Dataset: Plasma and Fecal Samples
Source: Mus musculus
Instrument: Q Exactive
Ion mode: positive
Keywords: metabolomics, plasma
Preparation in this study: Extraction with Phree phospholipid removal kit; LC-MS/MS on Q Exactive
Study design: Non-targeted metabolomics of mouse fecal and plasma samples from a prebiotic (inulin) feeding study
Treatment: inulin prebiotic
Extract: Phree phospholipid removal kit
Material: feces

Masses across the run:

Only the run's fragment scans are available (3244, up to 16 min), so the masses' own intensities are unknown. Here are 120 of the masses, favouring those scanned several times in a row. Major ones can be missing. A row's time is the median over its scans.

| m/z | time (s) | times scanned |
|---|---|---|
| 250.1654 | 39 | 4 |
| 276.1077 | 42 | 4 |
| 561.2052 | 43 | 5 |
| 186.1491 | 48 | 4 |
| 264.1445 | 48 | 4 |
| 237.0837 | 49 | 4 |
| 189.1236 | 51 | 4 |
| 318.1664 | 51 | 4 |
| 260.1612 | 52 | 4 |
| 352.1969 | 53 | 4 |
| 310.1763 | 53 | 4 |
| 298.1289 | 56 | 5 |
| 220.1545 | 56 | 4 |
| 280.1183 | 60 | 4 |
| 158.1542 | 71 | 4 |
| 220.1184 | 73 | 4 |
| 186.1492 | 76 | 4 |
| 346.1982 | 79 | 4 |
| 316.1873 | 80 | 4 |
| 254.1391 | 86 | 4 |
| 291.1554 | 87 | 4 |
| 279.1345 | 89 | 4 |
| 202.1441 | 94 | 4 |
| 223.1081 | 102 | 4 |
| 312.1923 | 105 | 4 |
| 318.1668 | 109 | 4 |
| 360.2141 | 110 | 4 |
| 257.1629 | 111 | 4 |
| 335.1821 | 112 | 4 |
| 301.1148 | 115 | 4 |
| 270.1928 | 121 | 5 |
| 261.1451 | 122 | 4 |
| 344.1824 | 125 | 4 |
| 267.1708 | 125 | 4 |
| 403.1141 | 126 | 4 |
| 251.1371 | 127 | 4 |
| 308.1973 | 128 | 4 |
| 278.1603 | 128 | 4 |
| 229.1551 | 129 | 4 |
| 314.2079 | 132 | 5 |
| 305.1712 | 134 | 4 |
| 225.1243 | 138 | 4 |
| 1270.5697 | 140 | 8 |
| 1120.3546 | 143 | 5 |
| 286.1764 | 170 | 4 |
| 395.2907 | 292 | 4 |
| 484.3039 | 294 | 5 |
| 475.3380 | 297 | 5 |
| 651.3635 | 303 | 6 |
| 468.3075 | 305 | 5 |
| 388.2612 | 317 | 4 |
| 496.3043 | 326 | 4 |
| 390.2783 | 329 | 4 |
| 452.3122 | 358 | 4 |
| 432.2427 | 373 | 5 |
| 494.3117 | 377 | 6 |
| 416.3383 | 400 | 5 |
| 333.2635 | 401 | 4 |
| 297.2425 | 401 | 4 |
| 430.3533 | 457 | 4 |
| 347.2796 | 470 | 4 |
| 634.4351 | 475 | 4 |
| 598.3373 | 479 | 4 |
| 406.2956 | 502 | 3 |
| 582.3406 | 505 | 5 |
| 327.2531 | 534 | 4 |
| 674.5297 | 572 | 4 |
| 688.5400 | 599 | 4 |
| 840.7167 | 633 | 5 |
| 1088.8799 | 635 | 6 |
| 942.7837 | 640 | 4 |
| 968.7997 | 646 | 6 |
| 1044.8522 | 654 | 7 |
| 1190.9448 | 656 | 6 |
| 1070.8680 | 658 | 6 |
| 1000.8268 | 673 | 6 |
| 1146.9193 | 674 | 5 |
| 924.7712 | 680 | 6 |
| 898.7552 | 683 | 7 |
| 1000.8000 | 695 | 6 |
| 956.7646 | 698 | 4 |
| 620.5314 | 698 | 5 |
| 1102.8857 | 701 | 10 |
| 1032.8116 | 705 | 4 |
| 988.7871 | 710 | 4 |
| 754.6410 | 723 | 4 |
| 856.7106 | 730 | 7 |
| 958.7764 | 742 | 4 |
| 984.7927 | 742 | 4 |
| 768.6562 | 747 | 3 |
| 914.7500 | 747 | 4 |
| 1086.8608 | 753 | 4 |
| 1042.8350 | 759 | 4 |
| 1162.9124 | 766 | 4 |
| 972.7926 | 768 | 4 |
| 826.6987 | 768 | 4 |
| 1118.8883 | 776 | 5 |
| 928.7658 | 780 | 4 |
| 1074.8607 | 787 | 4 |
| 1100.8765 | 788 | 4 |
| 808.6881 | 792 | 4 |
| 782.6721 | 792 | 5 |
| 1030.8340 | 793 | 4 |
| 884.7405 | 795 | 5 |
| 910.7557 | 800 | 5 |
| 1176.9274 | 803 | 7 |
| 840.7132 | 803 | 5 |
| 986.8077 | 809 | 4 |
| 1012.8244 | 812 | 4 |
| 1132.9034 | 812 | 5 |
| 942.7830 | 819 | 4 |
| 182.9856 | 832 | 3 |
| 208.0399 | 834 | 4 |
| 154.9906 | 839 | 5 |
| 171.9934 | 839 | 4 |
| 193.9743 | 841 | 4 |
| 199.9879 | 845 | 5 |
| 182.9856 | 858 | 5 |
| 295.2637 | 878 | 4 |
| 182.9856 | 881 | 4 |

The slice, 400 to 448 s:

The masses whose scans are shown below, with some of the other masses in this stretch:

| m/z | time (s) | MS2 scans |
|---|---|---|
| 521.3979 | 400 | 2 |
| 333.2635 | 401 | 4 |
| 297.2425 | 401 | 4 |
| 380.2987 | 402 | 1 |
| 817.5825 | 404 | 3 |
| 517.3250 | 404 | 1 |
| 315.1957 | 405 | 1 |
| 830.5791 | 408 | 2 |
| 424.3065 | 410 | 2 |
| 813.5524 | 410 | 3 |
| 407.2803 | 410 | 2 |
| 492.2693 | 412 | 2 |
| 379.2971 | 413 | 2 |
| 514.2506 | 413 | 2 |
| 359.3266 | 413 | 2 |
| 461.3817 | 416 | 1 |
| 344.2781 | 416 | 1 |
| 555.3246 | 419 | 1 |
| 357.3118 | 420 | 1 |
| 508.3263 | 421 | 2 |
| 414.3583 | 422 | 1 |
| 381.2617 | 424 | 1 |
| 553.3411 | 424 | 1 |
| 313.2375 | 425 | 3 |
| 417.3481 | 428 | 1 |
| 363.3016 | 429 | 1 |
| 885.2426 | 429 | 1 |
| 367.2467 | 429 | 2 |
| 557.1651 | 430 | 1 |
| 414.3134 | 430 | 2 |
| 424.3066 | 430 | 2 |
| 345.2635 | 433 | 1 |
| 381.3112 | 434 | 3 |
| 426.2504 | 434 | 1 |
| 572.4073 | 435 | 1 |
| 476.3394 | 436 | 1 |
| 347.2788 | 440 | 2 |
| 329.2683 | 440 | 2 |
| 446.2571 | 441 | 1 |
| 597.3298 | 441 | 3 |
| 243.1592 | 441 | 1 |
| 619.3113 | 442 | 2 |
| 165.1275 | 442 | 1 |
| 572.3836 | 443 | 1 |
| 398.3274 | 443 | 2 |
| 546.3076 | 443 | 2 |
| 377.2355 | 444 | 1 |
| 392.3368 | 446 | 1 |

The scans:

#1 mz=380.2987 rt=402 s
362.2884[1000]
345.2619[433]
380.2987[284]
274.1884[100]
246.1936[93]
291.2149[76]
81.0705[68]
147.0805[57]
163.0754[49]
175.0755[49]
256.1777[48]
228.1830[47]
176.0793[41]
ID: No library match. Candidate ion formulas, none certain: C23H42NOS+ 0.25. Precursor loses H2O to 362.2884, H2O + NH3 to 345.2619. Fragments with one fitting formula: 81.0705 C6H9+.

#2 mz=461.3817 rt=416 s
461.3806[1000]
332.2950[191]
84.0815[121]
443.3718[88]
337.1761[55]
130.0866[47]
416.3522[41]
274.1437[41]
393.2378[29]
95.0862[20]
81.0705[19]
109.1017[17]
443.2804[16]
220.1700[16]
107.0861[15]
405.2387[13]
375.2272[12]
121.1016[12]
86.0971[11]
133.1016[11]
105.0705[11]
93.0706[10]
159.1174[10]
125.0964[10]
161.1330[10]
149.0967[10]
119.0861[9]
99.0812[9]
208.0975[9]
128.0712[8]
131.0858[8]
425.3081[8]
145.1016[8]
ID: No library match. No confident formula. Precursor loses H2O to 443.3718. Fragments with one fitting formula: 161.1330 C12H17+, 159.1174 C12H15+, 133.1016 C10H13+, 130.0866 C6H12NO2+, 125.0964 C8H13O+, 121.1016 C9H13+, 109.1017 C8H13+, 107.0861 C8H11+, 105.0705 C8H9+, 95.0862 C7H11+, 93.0706 C7H9+, 86.0971 C5H12N+, 84.0815 C5H10N+, 81.0705 C6H9+. Commonly read as 84.0815 (lysine or pipecolate immonium), though other structures fit.

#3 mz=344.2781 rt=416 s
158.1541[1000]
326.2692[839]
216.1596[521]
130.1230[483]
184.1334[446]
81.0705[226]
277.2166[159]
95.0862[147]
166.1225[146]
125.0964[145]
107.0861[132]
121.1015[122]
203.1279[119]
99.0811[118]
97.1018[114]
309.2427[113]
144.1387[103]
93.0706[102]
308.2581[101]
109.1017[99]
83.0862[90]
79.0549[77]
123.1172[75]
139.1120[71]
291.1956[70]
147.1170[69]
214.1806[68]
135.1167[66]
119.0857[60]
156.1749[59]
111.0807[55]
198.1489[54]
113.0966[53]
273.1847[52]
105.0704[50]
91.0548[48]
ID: Ion formula probably C19H38NO4+. This scan alone may not settle the call.
Peak formulas, by exact mass:
  79.0549 C6H7+
  81.0705 C6H9+
  83.0862 C6H11+
  91.0548 C7H7+
  93.0706 C7H9+
  95.0862 C7H11+
  97.1018 C7H13+
  99.0811 C6H11O+
  105.0704 C8H9+
  107.0861 C8H11+
  109.1017 C8H13+
  111.0807 C7H11O+
  113.0966 C7H13O+
  119.0857 C9H11+
  121.1015 C9H13+
  123.1172 C9H15+
  125.0964 C8H13O+
  130.1230 C7H16NO+
  135.1167 C10H15+
  139.1120 C9H15O+
  144.1387 C8H18NO+
  147.1170 C11H15+
  156.1749 C10H22N+ loss of C9H16O4
  158.1541 C9H20NO+ loss of C10H18O3
  166.1225 C10H16NO+
  184.1334 C10H18NO2+ loss of C9H20O2
  198.1489 C11H20NO2+ loss of C8H18O2
  203.1279 C10H19O4+ loss of C9H19N
  214.1806 C12H24NO2+ loss of C7H14O2
  216.1596 C11H22NO3+ loss of C8H16O
  277.2166 C18H29O2+
  308.2581 C19H34NO2+ loss of 2 H2O
  309.2427 C19H33O3+ loss of H2O + NH3
  326.2692 C19H36NO3+ loss of H2O

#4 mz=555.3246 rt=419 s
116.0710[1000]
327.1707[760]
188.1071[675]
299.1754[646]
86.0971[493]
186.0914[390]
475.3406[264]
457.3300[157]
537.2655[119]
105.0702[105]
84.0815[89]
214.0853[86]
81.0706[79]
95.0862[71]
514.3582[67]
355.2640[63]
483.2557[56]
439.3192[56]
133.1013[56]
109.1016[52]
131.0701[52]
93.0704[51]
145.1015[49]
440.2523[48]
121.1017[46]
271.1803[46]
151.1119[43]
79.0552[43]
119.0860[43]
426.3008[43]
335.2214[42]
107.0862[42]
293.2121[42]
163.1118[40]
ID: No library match. No confident formula. Fragments with one fitting formula: 133.1013 C10H13+, 116.0710 C5H10NO2+, 109.1016 C8H13+, 105.0702 C8H9+, 95.0862 C7H11+, 93.0704 C7H9+, 86.0971 C5H12N+, 84.0815 C5H10N+, 81.0706 C6H9+. Commonly read as 86.0971 (leucine or isoleucine immonium), though other structures fit.

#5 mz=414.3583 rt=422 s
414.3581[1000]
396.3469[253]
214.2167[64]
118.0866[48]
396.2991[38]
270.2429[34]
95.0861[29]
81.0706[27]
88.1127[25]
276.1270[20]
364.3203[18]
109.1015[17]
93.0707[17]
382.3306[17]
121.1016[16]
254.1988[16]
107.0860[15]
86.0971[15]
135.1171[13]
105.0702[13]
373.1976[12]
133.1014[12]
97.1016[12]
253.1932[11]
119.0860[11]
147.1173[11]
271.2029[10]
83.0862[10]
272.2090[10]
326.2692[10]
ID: Ion formula probably C24H48NO4+.
Peak formulas, by exact mass:
  81.0706 C6H9+
  83.0862 C6H11+
  86.0971 C5H12N+
  88.1127 C5H14N+
  93.0707 C7H9+
  95.0861 C7H11+
  97.1016 C7H13+
  105.0702 C8H9+
  107.0860 C8H11+
  109.1015 C8H13+
  118.0866 C5H12NO2+
  119.0860 C9H11+
  121.1016 C9H13+
  133.1014 C10H13+
  135.1171 C10H15+
  147.1173 C11H15+
  214.2167 C13H28NO+
  270.2429 C16H32NO2+ loss of C8H16O2
  326.2692 C19H36NO3+ loss of C5H12O
  364.3203 C23H42NO2+
  396.3469 C24H46NO3+ loss of H2O
  414.3581 precursor

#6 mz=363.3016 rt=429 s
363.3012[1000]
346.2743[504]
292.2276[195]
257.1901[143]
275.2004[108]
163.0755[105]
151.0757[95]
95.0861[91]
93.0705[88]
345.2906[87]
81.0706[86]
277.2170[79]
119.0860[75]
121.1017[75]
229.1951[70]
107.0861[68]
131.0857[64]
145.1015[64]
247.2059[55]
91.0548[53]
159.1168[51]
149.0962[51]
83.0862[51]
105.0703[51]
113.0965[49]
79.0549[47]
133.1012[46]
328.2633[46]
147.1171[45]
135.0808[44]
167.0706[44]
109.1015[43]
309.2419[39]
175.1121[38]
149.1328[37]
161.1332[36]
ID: Ion formula C22H39N2O2+; adduct and structure open.
Peak formulas, by exact mass:
  79.0549 C6H7+
  81.0706 C6H9+
  83.0862 C6H11+
  91.0548 C7H7+
  93.0705 C7H9+
  95.0861 C7H11+
  105.0703 C8H9+
  107.0861 C8H11+
  109.1015 C8H13+
  113.0965 C7H13O+
  119.0860 C9H11+
  121.1017 C9H13+
  131.0857 C10H11+
  133.1012 C10H13+
  135.0808 C9H11O+
  145.1015 C11H13+
  147.1171 C11H15+
  149.0962 C10H13O+
  149.1328 C11H17+
  151.0757 C9H11O2+
  159.1168 C12H15+
  161.1332 C12H17+
  163.0755 C10H11O2+
  175.1121 C12H15O+ loss of C10H24N2O
  229.1951 C17H25+ loss of C5H14N2O2
  247.2059 C17H27O+ loss of C5H12N2O
  275.2004 C18H27O2+ loss of C4H12N2
  277.2170 C18H29O2+ loss of C4H10N2
  292.2276 C18H30NO2+ loss of C4H9N
  328.2633 C22H34NO+ loss of H2O + NH3
  345.2906 C22H37N2O+ loss of H2O
  346.2743 C22H36NO2+ loss of NH3
  363.3012 precursor

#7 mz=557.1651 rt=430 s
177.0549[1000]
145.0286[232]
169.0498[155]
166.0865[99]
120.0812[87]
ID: Ion formula C28H29O12+; adduct and structure open. Likely class: Cinnamic acids and derivatives.
Peak formulas, by exact mass:
  145.0286 C9H5O2+
  169.0498 C8H9O4+
  177.0549 C10H9O3+

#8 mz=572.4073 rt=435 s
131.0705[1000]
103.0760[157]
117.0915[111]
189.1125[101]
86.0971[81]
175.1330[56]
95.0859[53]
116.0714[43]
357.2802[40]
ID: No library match. Candidate ion formulas, none certain: C31H59NO6P+ 0.61. Top candidate: [M+H]+ of C31H58NO6P. If C31H59NO6P+: assigned ions: 175.1330 C9H19O3+, 131.0705 C6H11O3+, 117.0915 C6H13O2+, 116.0714 C5H10NO2+, 103.0760 C5H11O2+, 95.0859 C7H11+, 86.0971 C5H12N+.

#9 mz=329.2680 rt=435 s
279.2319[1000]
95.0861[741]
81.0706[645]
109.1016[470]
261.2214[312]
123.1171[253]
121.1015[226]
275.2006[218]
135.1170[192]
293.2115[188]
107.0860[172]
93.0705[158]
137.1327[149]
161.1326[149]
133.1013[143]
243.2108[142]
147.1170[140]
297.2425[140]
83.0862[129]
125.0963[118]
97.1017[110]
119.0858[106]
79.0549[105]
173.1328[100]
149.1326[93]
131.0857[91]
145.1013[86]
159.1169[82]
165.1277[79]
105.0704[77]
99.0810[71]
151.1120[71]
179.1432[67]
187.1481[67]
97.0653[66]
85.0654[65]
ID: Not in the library, but it fragments like 8-hydroxy-8-(3-octyloxiran-2-yl)octanoic acid (CCCCCCCCC1OC1C(O)CCCCCCC(=O)O) offset by +14.0157 = +CH2. Ion C19H37O4+, neutral C19H36O4. Treat the relationship as a lead only.
Peak formulas, by exact mass:
  79.0549 C6H7+
  81.0706 C6H9+
  83.0862 C6H11+
  85.0654 C5H9O+
  93.0705 C7H9+
  95.0861 C7H11+
  97.0653 C6H9O+
  97.1017 C7H13+
  99.0810 C6H11O+
  105.0704 C8H9+
  107.0860 C8H11+
  109.1016 C8H13+
  119.0858 C9H11+
  121.1015 C9H13+
  123.1171 C9H15+
  125.0963 C8H13O+
  131.0857 C10H11+
  133.1013 C10H13+
  135.1170 C10H15+
  137.1327 C10H17+ loss of C9H20O4
  145.1013 C11H13+
  147.1170 C11H15+
  149.1326 C11H17+
  151.1120 C10H15O+
  159.1169 C12H15+
  161.1326 C12H17+
  173.1328 C13H17+
  243.2108 C18H27+
  261.2214 C18H29O+
  279.2319 C18H31O2+

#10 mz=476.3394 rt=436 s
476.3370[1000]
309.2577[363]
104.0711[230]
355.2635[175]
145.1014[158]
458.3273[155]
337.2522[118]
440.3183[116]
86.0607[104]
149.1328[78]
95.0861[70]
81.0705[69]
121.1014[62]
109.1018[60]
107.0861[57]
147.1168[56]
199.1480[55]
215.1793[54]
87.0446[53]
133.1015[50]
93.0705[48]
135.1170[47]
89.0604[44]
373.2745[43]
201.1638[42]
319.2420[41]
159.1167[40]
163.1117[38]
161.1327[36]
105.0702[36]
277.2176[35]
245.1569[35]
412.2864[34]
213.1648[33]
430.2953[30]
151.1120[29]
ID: Level 3: related to the [M+H]+ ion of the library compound, CC(CCC(=O)OCC(C)(C)N)C1CCC2C3CCC4CC(O)CCC4(C)C3CC(=O)C12C, with +O -H2 (+13.9793 Da). That gives C28H45NO5 ([M+H]+). Reads as CH2 oxidized to a carbonyl. The formula is firmer than the structure.
Peak formulas, by exact mass:
  86.0607 C4H8NO+
  95.0861 C7H11+
  104.0711 C4H10NO2+
  105.0702 C8H9+
  107.0861 C8H11+
  109.1018 C8H13+
  121.1014 C9H13+
  133.1015 C10H13+
  135.1170 C10H15+
  145.1014 C11H13+
  147.1168 C11H15+
  149.1328 C11H17+
  159.1167 C12H15+
  161.1327 C12H17+
  163.1117 C11H15O+
  199.1480 C15H19+
  201.1638 C15H21+
  213.1648 C16H21+
  215.1793 C16H23+
  309.2577 C23H33+ loss of C5H13NO5
  355.2635 C24H35O2+ loss of C4H11NO3
  373.2745 C24H37O3+ loss of C4H9NO2
  440.3183 C28H42NO3+ loss of 2 H2O
  458.3273 C28H44NO4+ loss of H2O
  476.3370 precursor

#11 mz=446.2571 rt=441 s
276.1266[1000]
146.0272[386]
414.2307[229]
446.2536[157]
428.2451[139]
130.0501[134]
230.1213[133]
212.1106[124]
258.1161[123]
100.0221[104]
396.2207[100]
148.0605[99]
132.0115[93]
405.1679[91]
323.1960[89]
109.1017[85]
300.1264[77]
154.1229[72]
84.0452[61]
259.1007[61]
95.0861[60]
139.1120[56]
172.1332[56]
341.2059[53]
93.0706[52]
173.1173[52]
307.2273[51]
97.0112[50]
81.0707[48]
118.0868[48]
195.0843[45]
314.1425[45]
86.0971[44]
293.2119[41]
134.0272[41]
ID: Formula only (level 4): C22H39NO6S, [M+H]+.
Peak formulas, by exact mass:
  81.0707 C6H9+
  84.0452 C4H6NO+
  86.0971 C5H12N+
  93.0706 C7H9+
  95.0861 C7H11+
  97.0112 C5H5S+
  100.0221 C4H6NS+
  109.1017 C8H13+
  118.0868 C5H12NO2+
  130.0501 C5H8NO3+
  132.0115 C4H6NO2S+
  134.0272 C4H8NO2S+
  139.1120 C9H15O+
  146.0272 C5H8NO2S+
  148.0605 C5H10NO4+
  154.1229 C9H16NO+
  172.1332 C9H18NO2+
  173.1173 C9H17O3+
  195.0843 C11H15OS+
  212.1106 C11H18NOS+
  230.1213 C11H20NO2S+
  258.1161 C12H20NO3S+ loss of C10H20O3
  259.1007 C12H19O4S+ loss of C10H21NO2
  276.1266 C12H22NO4S+ loss of C10H18O2
  293.2119 C18H29O3+ loss of C4H11NO3S
  300.1264 C14H22NO4S+ loss of C8H18O2
  307.2273 C19H31O3+ loss of C3H9NO3S
  314.1425 C15H24NO4S+ loss of C7H16O2
  396.2207 C21H34NO4S+
  414.2307 C21H36NO5S+ loss of CH4O
  446.2536 precursor

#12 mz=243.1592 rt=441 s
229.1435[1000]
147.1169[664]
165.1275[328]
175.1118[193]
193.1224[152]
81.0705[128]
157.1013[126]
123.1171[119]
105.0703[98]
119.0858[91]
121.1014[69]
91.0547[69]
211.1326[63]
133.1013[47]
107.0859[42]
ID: Ion formula C13H23O4+; adduct and structure open.
Peak formulas, by exact mass:
  81.0705 C6H9+ loss of C7H14O4
  91.0547 C7H7+
  105.0703 C8H9+
  107.0859 C8H11+ loss of C5H12O4
  119.0858 C9H11+
  121.1014 C9H13+ loss of C4H10O4
  123.1171 C9H15+ loss of C4H8O4
  133.1013 C10H13+
  147.1169 C11H15+
  157.1013 C12H13+
  165.1275 C11H17O+ loss of C2H6O3
  175.1118 C12H15O+
  193.1224 C12H17O2+
  211.1326 C12H19O3+ loss of CH4O
  229.1435 C12H21O4+ loss of CH2

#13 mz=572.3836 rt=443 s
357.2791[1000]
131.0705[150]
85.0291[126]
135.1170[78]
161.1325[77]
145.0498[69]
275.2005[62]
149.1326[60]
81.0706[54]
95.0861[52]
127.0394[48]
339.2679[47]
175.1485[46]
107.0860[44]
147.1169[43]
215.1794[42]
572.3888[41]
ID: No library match. Candidate ion formulas, none certain: C27H60NO7P2+ 0.08. Fragments with one fitting formula: 161.1325 C12H17+, 149.1326 C11H17+, 135.1170 C10H15+, 131.0705 C6H11O3+, 95.0861 C7H11+, 85.0291 C4H5O2+, 81.0706 C6H9+.

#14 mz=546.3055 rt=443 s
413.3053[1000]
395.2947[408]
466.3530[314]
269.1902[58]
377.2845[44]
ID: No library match. Candidate ion formulas, none certain: C25H49NNaO8S+ 0.12.

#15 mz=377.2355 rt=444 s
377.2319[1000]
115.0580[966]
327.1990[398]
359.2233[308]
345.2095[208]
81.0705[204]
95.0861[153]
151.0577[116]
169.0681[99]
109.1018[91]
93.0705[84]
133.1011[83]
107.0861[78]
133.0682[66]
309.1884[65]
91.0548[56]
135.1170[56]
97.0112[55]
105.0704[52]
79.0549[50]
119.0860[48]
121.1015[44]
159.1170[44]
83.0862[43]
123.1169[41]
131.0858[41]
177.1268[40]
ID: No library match. No confident formula. Precursor loses CH4O to 345.2095. Fragments with one fitting formula: 135.1170 C10H15+, 133.1011 C10H13+, 109.1018 C8H13+, 107.0861 C8H11+, 105.0704 C8H9+, 95.0861 C7H11+, 93.0705 C7H9+, 91.0548 C7H7+, 81.0705 C6H9+, 79.0549 C6H7+.

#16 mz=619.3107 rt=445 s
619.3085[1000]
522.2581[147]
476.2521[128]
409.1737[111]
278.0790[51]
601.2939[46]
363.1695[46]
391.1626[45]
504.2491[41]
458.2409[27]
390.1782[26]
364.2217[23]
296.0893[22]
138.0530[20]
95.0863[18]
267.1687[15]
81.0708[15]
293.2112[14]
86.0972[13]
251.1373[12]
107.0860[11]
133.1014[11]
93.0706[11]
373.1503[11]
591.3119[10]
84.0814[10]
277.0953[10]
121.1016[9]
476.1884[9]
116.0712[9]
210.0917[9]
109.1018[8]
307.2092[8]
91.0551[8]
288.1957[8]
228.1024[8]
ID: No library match. No confident formula. Fragments with one fitting formula: 133.1014 C10H13+, 121.1016 C9H13+, 116.0712 C5H10NO2+, 109.1018 C8H13+, 107.0860 C8H11+, 95.0863 C7H11+, 93.0706 C7H9+, 91.0551 C7H7+, 86.0972 C5H12N+, 84.0814 C5H10N+, 81.0708 C6H9+.

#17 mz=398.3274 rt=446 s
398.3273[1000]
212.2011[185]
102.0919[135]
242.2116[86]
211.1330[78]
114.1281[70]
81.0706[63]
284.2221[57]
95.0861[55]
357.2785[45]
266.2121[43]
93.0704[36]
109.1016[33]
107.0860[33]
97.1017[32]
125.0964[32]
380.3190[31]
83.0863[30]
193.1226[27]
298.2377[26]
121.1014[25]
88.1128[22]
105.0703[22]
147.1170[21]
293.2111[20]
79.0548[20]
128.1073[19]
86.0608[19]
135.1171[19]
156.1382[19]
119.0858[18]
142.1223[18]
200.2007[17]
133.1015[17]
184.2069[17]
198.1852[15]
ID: Ion formula probably C23H44NO4+.
Peak formulas, by exact mass:
  79.0548 C6H7+
  81.0706 C6H9+
  83.0863 C6H11+
  86.0608 C4H8NO+
  88.1128 C5H14N+
  93.0704 C7H9+
  95.0861 C7H11+
  97.1017 C7H13+
  102.0919 C5H12NO+
  105.0703 C8H9+
  107.0860 C8H11+
  109.1016 C8H13+
  114.1281 C7H16N+
  119.0858 C9H11+
  121.1014 C9H13+
  125.0964 C8H13O+
  128.1073 C7H14NO+
  133.1015 C10H13+
  135.1171 C10H15+
  142.1223 C8H16NO+
  147.1170 C11H15+
  156.1382 C9H18NO+
  184.2069 C12H26N+
  193.1226 C12H17O2+
  198.1852 C12H24NO+
  200.2007 C12H26NO+ loss of C11H18O3
  211.1330 C12H19O3+ loss of C11H25NO
  212.2011 C13H26NO+ loss of C10H18O3
  242.2116 C14H28NO2+ loss of C9H16O2
  266.2121 C16H28NO2+ loss of C7H16O2
  284.2221 C16H30NO3+ loss of C7H14O
  298.2377 C17H32NO3+ loss of C6H12O
  398.3273 precursor

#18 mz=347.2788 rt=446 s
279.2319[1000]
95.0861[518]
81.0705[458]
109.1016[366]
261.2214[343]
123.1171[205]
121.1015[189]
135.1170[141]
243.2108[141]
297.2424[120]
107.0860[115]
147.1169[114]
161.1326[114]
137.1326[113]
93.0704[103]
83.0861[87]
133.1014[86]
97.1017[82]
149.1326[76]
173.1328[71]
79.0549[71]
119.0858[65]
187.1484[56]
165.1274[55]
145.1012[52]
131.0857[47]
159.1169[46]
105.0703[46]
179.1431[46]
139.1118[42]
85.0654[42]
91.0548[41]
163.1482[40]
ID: Ion C19H39O5+, likely [M+H]+ of C19H38O5; structure open. Likely class: Fatty Acyls.
Peak formulas, by exact mass:
  79.0549 C6H7+
  81.0705 C6H9+
  83.0861 C6H11+
  85.0654 C5H9O+
  91.0548 C7H7+
  93.0704 C7H9+
  95.0861 C7H11+
  97.1017 C7H13+
  105.0703 C8H9+
  107.0860 C8H11+
  109.1016 C8H13+
  119.0858 C9H11+
  121.1015 C9H13+
  123.1171 C9H15+
  131.0857 C10H11+
  133.1014 C10H13+
  135.1170 C10H15+
  137.1326 C10H17+
  139.1118 C9H15O+
  145.1012 C11H13+
  147.1169 C11H15+
  149.1326 C11H17+
  159.1169 C12H15+
  161.1326 C12H17+
  163.1482 C12H19+
  165.1274 C11H17O+
  173.1328 C13H17+
  179.1431 C12H19O+
  187.1484 C14H19+
  243.2108 C18H27+
  261.2214 C18H29O+
  279.2319 C18H31O2+
  297.2424 C18H33O3+
Possible structures for C19H38O5 [M+H]+ (probability):
  methyl 9,10,18-trihydroxyoctadecanoate, COC(=O)CCCCCCCC(O)C(O)CCCCCCCCO, p=0.04
  9,18-dihydroxy-10-methoxyoctadecanoic acid, COC(CCCCCCCCO)C(O)CCCCCCCC(=O)O, p=0.04
  10,18-dihydroxy-9-methoxyoctadecanoic acid, COC(CCCCCCCC(=O)O)C(O)CCCCCCCCO, p=0.04
  something else, p=0.88

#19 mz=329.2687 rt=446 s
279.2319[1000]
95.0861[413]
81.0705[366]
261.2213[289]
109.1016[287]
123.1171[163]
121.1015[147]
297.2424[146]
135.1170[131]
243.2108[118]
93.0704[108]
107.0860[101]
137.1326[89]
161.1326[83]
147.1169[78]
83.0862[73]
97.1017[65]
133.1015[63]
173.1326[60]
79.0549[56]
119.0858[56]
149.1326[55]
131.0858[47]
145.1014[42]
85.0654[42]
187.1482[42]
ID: Comes out with scan 18, and together they fit one molecule, C19H38O5, as [M+H]+ there and [M+H-H2O]+ here. The ion is then C19H37O4+.
Peak formulas, by exact mass:
  79.0549 C6H7+
  81.0705 C6H9+
  83.0862 C6H11+
  85.0654 C5H9O+
  93.0704 C7H9+
  95.0861 C7H11+
  97.1017 C7H13+
  107.0860 C8H11+
  109.1016 C8H13+
  119.0858 C9H11+
  121.1015 C9H13+
  123.1171 C9H15+
  131.0858 C10H11+
  133.1015 C10H13+
  135.1170 C10H15+
  137.1326 C10H17+ loss of C9H20O4
  145.1014 C11H13+
  147.1169 C11H15+
  149.1326 C11H17+
  161.1326 C12H17+
  173.1326 C13H17+
  243.2108 C18H27+
  261.2213 C18H29O+
  279.2319 C18H31O2+

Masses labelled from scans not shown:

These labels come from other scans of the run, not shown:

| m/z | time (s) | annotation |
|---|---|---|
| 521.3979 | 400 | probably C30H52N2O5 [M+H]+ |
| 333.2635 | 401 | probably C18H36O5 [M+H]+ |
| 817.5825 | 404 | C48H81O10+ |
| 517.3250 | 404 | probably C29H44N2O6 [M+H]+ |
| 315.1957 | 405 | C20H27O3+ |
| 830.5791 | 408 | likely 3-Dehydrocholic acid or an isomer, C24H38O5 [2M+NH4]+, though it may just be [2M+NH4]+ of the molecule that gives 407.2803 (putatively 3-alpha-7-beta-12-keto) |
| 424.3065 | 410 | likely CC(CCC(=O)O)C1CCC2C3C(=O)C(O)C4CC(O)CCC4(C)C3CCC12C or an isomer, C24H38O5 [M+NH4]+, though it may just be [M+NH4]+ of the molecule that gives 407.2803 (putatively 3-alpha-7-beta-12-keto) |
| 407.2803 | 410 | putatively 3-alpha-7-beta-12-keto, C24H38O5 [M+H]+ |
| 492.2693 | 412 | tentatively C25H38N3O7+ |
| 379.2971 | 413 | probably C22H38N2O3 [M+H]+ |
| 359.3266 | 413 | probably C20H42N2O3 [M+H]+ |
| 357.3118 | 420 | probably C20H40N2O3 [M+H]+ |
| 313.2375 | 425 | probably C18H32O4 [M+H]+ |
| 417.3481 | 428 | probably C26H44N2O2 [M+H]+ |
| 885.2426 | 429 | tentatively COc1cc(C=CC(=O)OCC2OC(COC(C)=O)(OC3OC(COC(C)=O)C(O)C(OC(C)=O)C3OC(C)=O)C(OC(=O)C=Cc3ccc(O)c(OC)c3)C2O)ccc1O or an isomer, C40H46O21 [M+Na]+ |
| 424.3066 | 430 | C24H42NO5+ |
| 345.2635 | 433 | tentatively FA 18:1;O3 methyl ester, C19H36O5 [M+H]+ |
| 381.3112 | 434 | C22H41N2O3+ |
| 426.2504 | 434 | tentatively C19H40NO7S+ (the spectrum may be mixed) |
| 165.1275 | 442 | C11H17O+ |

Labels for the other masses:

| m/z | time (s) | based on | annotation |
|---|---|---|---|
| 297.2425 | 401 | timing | probably [M+H-2H2O]+ of the molecule that gives 333.2635 (C18H36O5) |
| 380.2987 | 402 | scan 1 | no label |
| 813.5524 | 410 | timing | probably [2M+H]+ of the molecule that gives 407.2803 (putatively 3-alpha-7-beta-12-keto) |
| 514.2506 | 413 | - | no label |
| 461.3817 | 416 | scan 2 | no label |
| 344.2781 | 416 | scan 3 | tentatively C19H38NO4+ |
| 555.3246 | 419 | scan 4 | no label |
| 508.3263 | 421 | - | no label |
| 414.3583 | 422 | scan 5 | tentatively C24H48NO4+ |
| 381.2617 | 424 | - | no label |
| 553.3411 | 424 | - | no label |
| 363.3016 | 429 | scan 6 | C22H39N2O2+ |
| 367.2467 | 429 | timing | probably [M+Na]+ of the molecule that gives 345.2635 (tentatively FA 18:1;O3 methyl ester) |
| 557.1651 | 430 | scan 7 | C28H29O12+ |
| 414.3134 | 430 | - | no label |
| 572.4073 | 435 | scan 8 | no label |
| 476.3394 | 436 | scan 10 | probably C28H45NO5 [M+H]+ |
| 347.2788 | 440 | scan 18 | probably C19H38O5 [M+H]+ |
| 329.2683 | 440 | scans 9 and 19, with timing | probably [M+H-H2O]+ of the molecule that gives 347.2788 (C19H38O5) |
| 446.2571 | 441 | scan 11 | probably C22H39NO6S [M+H]+ |
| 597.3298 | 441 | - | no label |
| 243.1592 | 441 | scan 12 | C13H23O4+ |
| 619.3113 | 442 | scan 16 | no label |
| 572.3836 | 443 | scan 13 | no label |
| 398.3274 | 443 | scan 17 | tentatively C23H44NO4+ |
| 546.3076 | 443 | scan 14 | no label |
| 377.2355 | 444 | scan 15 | no label |
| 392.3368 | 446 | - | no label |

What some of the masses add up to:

- At 401 s, 2 masses probably come from one molecule, C18H36O5: 333.2635 [M+H]+ and 297.2425 [M+H-2H2O]+.
- At 410 s, 2 masses probably come from one molecule, putatively 3-alpha-7-beta-12-keto (C24H38O5): 407.2803 [M+H]+ and 813.5524 [2M+H]+.
- At 433 s, 2 masses probably come from one molecule, tentatively FA 18:1;O3 methyl ester (C19H36O5): 345.2635 [M+H]+ and 367.2467 [M+Na]+.
- At 440 s, 2 masses probably come from one molecule, C19H38O5: 347.2788 [M+H]+ and 329.2683 [M+H-H2O]+.